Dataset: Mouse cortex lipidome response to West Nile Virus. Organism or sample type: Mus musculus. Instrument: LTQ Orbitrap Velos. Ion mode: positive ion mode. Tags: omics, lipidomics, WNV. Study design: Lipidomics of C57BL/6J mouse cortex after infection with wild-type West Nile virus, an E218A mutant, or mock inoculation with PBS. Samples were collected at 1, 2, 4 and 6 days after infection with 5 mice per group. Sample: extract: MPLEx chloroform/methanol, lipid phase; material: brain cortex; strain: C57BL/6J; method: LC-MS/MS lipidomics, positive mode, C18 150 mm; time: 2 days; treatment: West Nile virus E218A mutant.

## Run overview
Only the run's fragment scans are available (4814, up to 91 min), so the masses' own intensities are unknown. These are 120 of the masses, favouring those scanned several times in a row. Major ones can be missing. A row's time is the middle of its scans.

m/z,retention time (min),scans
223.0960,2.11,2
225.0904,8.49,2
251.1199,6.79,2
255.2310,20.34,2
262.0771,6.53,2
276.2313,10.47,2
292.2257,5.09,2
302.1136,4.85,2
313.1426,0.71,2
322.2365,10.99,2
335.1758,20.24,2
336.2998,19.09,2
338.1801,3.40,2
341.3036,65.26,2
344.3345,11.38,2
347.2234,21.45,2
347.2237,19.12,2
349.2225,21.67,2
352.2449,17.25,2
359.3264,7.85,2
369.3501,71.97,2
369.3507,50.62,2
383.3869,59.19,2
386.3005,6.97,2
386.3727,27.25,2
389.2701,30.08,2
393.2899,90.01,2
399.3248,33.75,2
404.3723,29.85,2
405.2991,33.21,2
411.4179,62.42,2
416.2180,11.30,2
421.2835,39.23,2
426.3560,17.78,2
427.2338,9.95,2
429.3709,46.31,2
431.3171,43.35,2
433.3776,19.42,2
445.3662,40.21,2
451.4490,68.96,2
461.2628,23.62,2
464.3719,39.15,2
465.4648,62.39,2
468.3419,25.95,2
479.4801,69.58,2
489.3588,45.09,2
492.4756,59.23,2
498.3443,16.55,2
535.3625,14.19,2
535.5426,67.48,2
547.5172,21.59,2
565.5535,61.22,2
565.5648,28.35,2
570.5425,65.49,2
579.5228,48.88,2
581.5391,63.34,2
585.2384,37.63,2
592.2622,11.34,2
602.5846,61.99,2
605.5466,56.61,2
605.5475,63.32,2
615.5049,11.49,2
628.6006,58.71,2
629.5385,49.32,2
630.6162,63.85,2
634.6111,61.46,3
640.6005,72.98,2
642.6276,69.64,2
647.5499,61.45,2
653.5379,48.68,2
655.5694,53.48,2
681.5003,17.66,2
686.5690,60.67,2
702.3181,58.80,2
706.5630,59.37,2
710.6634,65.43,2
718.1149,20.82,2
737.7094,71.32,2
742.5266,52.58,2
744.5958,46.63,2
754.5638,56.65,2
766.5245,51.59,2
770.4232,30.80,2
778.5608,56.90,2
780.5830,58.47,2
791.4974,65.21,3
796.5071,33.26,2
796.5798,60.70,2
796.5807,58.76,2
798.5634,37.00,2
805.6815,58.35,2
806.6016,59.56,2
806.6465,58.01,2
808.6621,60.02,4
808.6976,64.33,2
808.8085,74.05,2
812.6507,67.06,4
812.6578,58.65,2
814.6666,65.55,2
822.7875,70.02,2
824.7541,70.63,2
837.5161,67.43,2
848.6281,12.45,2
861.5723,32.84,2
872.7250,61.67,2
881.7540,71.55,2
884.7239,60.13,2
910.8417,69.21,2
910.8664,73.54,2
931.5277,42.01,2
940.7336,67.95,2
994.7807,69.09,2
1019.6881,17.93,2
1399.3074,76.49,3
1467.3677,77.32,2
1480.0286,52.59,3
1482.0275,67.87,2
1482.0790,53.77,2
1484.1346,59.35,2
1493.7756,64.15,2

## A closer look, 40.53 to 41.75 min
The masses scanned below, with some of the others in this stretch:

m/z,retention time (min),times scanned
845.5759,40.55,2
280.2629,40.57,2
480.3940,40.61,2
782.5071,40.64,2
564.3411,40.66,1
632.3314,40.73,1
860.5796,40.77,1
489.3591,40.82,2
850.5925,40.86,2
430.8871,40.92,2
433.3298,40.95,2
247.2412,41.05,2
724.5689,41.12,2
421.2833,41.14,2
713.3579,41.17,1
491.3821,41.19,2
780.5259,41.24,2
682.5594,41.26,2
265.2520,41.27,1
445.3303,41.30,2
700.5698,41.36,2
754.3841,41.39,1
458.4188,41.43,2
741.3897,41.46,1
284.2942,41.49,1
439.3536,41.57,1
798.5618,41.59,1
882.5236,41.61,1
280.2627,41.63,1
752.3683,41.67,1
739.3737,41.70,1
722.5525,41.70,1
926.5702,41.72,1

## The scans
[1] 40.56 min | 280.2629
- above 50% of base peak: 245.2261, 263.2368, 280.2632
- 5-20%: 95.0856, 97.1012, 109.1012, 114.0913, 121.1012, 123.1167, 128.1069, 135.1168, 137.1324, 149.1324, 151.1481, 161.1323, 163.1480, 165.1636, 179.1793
Peaks explained: 263.2368 C18H31O+, 245.2261 C18H29+, 109.1012 C8H13+. The ion is C18H34NO+.

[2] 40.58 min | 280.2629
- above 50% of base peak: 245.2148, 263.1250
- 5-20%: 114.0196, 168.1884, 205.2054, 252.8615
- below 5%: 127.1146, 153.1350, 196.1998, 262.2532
The ion is C18H34NO+. This scan alone may not settle the call. Much of the strong signal is not assigned to this ion.

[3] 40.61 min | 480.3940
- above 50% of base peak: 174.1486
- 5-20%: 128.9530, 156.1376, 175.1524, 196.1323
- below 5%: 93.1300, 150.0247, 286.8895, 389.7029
Ranked ion formulas (unconfirmed): C29H55NO2P+ 0.10. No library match.

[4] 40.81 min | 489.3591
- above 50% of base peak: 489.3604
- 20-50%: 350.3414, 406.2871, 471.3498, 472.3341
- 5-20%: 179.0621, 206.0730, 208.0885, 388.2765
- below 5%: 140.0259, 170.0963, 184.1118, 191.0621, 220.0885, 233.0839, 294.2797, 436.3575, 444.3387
Losses from the precursor: NH3 to 472.3341, H2O to 471.3498. Ranked ion formulas (unconfirmed): C30H50ClN2O+ 0.13. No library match.

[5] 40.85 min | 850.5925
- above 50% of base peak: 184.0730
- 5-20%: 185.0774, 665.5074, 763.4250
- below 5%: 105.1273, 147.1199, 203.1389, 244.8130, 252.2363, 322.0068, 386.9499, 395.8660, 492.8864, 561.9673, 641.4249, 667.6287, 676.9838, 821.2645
Fragment formulas: 665.5074 C36H74O8P+, 184.0730 C5H15NO4P+. Probably PC 40:6;O, C48H84NO9P, as [M+H]+.

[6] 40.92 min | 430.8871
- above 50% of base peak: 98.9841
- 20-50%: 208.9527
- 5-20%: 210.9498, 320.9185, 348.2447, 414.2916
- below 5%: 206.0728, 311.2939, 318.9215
Reads as inorganic or metal-containing ion. This scan alone may not settle the call.

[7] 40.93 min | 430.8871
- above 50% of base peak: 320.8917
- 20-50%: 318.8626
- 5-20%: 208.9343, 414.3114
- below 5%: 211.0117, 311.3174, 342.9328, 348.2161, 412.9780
Reads as inorganic or metal-containing ion. This scan alone may not settle the call.

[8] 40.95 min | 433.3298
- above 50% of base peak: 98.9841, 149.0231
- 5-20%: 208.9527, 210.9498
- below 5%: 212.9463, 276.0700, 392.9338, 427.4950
Tentative composition C27H45O4+.
Candidates for C27H44O4 [M+H]+, with the chance of each: 0.16 2-O-decyl 1-O-nonyl benzene-1,2-dicarboxylate, CCCCCCCCCCOC(=O)c1ccccc1C(=O)OCCCCCCCCC | 0.84 not listed

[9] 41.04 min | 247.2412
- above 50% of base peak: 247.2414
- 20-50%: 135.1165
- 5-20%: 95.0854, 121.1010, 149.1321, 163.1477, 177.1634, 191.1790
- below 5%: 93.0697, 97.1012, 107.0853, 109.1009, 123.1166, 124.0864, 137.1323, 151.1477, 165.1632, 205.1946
Fragments: 163.1477 C12H19+, 149.1321 C11H17+, 135.1165 C10H15+, 121.1010 C9H13+. The ion is C18H31+.

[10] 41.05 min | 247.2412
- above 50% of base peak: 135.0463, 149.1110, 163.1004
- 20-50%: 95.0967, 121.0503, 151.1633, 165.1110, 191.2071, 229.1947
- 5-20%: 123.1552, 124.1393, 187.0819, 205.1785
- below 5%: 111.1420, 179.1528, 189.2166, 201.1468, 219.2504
The ion is C18H31+. This scan alone may not settle the call. Much of the strong signal is not assigned to this ion.

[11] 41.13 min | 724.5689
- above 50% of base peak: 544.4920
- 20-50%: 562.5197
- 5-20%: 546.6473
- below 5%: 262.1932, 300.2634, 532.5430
Losses from the precursor: C6H10O5 to 562.5197. Peaks explained: 562.5197 C36H68NO3+, 544.4920 C32H66NO5+, 532.5430 C36H70NO+. Tentative composition C42H78NO8+.

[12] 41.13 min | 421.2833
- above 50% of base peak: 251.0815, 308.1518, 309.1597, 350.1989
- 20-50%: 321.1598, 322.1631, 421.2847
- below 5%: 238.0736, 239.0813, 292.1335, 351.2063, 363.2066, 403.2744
Peaks explained: 321.1598 C20H21N2O2+, 309.1597 C19H21N2O2+, 251.0815 C15H11N2O2+. Likely formula C27H36N2O2 ([M+H]+, ion C27H37N2O2+). Likely class: Anthracenes.
Candidates for C27H36N2O2 [M+H]+, with the chance of each: 0.10 1-(2-ethylhexylamino)-4-(pentylamino)anthracene-9,10-dione, CCCCCNc1ccc(NCC(CC)CCCC)c2c1C(=O)c1ccccc1C2=O | 0.09 CCCCCCCCNc1ccc(NCCCCC)c2c1C(=O)c1ccccc1C2=O (in silico) | 0.09 CCCCC(CC)CNc1ccc(NCCC(C)C)c2c1C(=O)c1ccccc1C2=O | 0.72 not listed

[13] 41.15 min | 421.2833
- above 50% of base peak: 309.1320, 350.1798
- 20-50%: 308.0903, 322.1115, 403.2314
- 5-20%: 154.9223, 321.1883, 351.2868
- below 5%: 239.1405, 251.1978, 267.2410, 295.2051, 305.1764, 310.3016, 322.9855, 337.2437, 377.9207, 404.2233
The ion is C27H37N2O2+. This scan alone may not settle the call.

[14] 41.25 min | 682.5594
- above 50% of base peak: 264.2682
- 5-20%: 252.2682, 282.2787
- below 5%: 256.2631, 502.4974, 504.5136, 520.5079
Fragment formulas: 520.5079 C34H66NO2+, 282.2787 C18H36NO+, 264.2682 C18H34N+, 252.2682 C17H34N+. Probably HexCer 34:1;O2, C40H77NO8, as [M+H-H2O]+.

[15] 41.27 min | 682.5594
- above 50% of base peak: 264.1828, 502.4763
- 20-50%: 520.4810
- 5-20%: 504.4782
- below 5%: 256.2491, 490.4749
The ion is C40H76NO7+. This scan alone may not settle the call.

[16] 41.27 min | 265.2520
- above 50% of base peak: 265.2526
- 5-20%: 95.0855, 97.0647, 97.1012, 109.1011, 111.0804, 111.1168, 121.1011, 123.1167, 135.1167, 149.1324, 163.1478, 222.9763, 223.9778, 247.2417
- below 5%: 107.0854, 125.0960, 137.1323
Peaks explained: 247.2417 C18H31+, 135.1167 C10H15+, 121.1011 C9H13+, 109.1011 C8H13+, 97.1012 C7H13+, 95.0855 C7H11+. The ion is C18H33O+. Likely class: Fatty Acyls.

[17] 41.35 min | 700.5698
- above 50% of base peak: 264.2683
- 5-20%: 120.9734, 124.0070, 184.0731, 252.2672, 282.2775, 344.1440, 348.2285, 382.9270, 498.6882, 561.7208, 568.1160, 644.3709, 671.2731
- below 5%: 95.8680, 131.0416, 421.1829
Fragments: 282.2775 C18H36NO+, 264.2683 C18H34N+, 252.2672 C17H34N+. Fragments are those of a hexosylceramide. Mass fits HexCer 18:1;O2/16:0, C40H77NO8, as [M+H]+. Double-bond positions are not determined.

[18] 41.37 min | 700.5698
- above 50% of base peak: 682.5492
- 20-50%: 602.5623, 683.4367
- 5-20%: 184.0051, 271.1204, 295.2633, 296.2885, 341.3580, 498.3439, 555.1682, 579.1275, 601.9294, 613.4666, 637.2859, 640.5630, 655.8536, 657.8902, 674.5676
Assigned product ions: 613.4666 C35H65O8+, 295.2633 C19H35O2+. Tentative composition C40H78NO8+.

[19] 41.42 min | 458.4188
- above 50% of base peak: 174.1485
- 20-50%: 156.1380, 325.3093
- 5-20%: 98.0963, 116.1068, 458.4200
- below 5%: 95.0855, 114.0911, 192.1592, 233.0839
Likely formula C27H55NO4 ([M+H]+, ion C27H56NO4+). Likely class: Fatty Acyls.
Candidates for C27H55NO4 [M+H]+, with the chance of each: 0.10 CCCCCCCCCCCCCCCCCC(=O)OC(C)CN(CC(C)O)CC(C)O (in silico) | 0.90 not listed

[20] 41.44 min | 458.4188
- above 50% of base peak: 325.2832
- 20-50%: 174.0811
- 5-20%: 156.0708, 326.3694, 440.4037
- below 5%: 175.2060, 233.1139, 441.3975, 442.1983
The ion is C27H56NO4+. This scan alone may not settle the call. Much of the strong signal is not assigned to this ion.

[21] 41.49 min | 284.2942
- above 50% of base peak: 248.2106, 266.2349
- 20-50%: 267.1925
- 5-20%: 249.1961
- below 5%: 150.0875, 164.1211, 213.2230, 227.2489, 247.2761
Tentative composition C18H38NO+. Much of the strong signal is not assigned to this ion.

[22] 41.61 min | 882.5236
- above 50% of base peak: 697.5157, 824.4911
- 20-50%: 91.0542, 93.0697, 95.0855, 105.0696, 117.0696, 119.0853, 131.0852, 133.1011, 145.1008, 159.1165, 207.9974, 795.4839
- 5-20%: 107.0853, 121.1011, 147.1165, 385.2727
Peaks explained: 131.0852 C10H11+, 119.0853 C9H11+, 93.0697 C7H9+, 91.0542 C7H7+. [M+H]+ of PS 44:11, C50H76NO10P (rule-based lipid annotation).

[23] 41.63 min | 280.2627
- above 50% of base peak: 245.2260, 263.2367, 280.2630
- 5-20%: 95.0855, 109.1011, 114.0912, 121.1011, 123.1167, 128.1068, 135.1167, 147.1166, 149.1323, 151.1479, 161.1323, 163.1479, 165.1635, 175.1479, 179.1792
Losses from the precursor: NH3 to 263.2367, H2O + NH3 to 245.2260. Fragments: 263.2367 C18H31O+, 245.2260 C18H29+. A weak lead: FA 18:2 amide, C18H33NO, [M+H]+.

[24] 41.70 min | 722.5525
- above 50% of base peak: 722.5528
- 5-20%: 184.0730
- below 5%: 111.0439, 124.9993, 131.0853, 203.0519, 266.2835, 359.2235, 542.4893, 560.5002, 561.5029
Losses from the precursor: C6H10O5 to 560.5002. Ranked ion formulas (unconfirmed): C40H77NNaO8+ 0.23. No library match.

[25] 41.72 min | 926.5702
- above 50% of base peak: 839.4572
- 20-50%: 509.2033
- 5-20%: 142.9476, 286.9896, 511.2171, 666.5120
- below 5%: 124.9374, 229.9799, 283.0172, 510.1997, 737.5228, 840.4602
Tentative composition C49H85NO13P+. Another ion of the same compound would help confirm this.

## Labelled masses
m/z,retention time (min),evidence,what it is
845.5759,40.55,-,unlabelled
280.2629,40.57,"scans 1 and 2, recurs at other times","C18H34NO+ (perhaps background, or a peak's tail)"
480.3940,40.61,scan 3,unlabelled
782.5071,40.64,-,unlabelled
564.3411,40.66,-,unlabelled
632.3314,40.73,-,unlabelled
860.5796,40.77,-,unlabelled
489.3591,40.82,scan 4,unlabelled
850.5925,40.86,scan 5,"likely PC 40:6;O, C48H84NO9P [M+H]+"
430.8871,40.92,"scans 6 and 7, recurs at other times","probably an inorganic or metal-containing ion (perhaps background, or a peak's tail)"
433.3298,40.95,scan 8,tentatively C27H45O4+
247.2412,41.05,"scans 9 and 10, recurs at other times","C18H31+ (perhaps background, or a peak's tail)"
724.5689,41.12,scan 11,tentatively C42H78NO8+
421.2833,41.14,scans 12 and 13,probably C27H36N2O2 [M+H]+
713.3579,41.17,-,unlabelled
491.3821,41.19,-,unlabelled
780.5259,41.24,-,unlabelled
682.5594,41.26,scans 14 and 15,"likely HexCer 34:1;O2, C40H77NO8 [M+H-H2O]+"
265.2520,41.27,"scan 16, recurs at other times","C18H33O+ (perhaps background, or a peak's tail)"
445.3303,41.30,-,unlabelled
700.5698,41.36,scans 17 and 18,"HexCer 18:1;O2/16:0, C40H77NO8 [M+H]+"
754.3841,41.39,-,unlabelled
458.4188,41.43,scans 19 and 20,probably C27H55NO4 [M+H]+
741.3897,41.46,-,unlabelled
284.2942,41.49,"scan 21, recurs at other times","tentatively C18H38NO+ (the spectrum may be mixed) (perhaps background, or a peak's tail)"
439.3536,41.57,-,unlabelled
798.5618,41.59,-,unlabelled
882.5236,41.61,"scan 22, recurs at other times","PS 44:11, C50H76NO10P [M+H]+ (perhaps background, or a peak's tail)"
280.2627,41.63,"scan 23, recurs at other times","tentatively FA 18:2 amide, C18H33NO [M+H]+ (perhaps background, or a peak's tail)"
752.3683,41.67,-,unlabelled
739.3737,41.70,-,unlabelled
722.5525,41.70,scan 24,unlabelled
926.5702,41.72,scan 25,tentatively C49H85NO13P+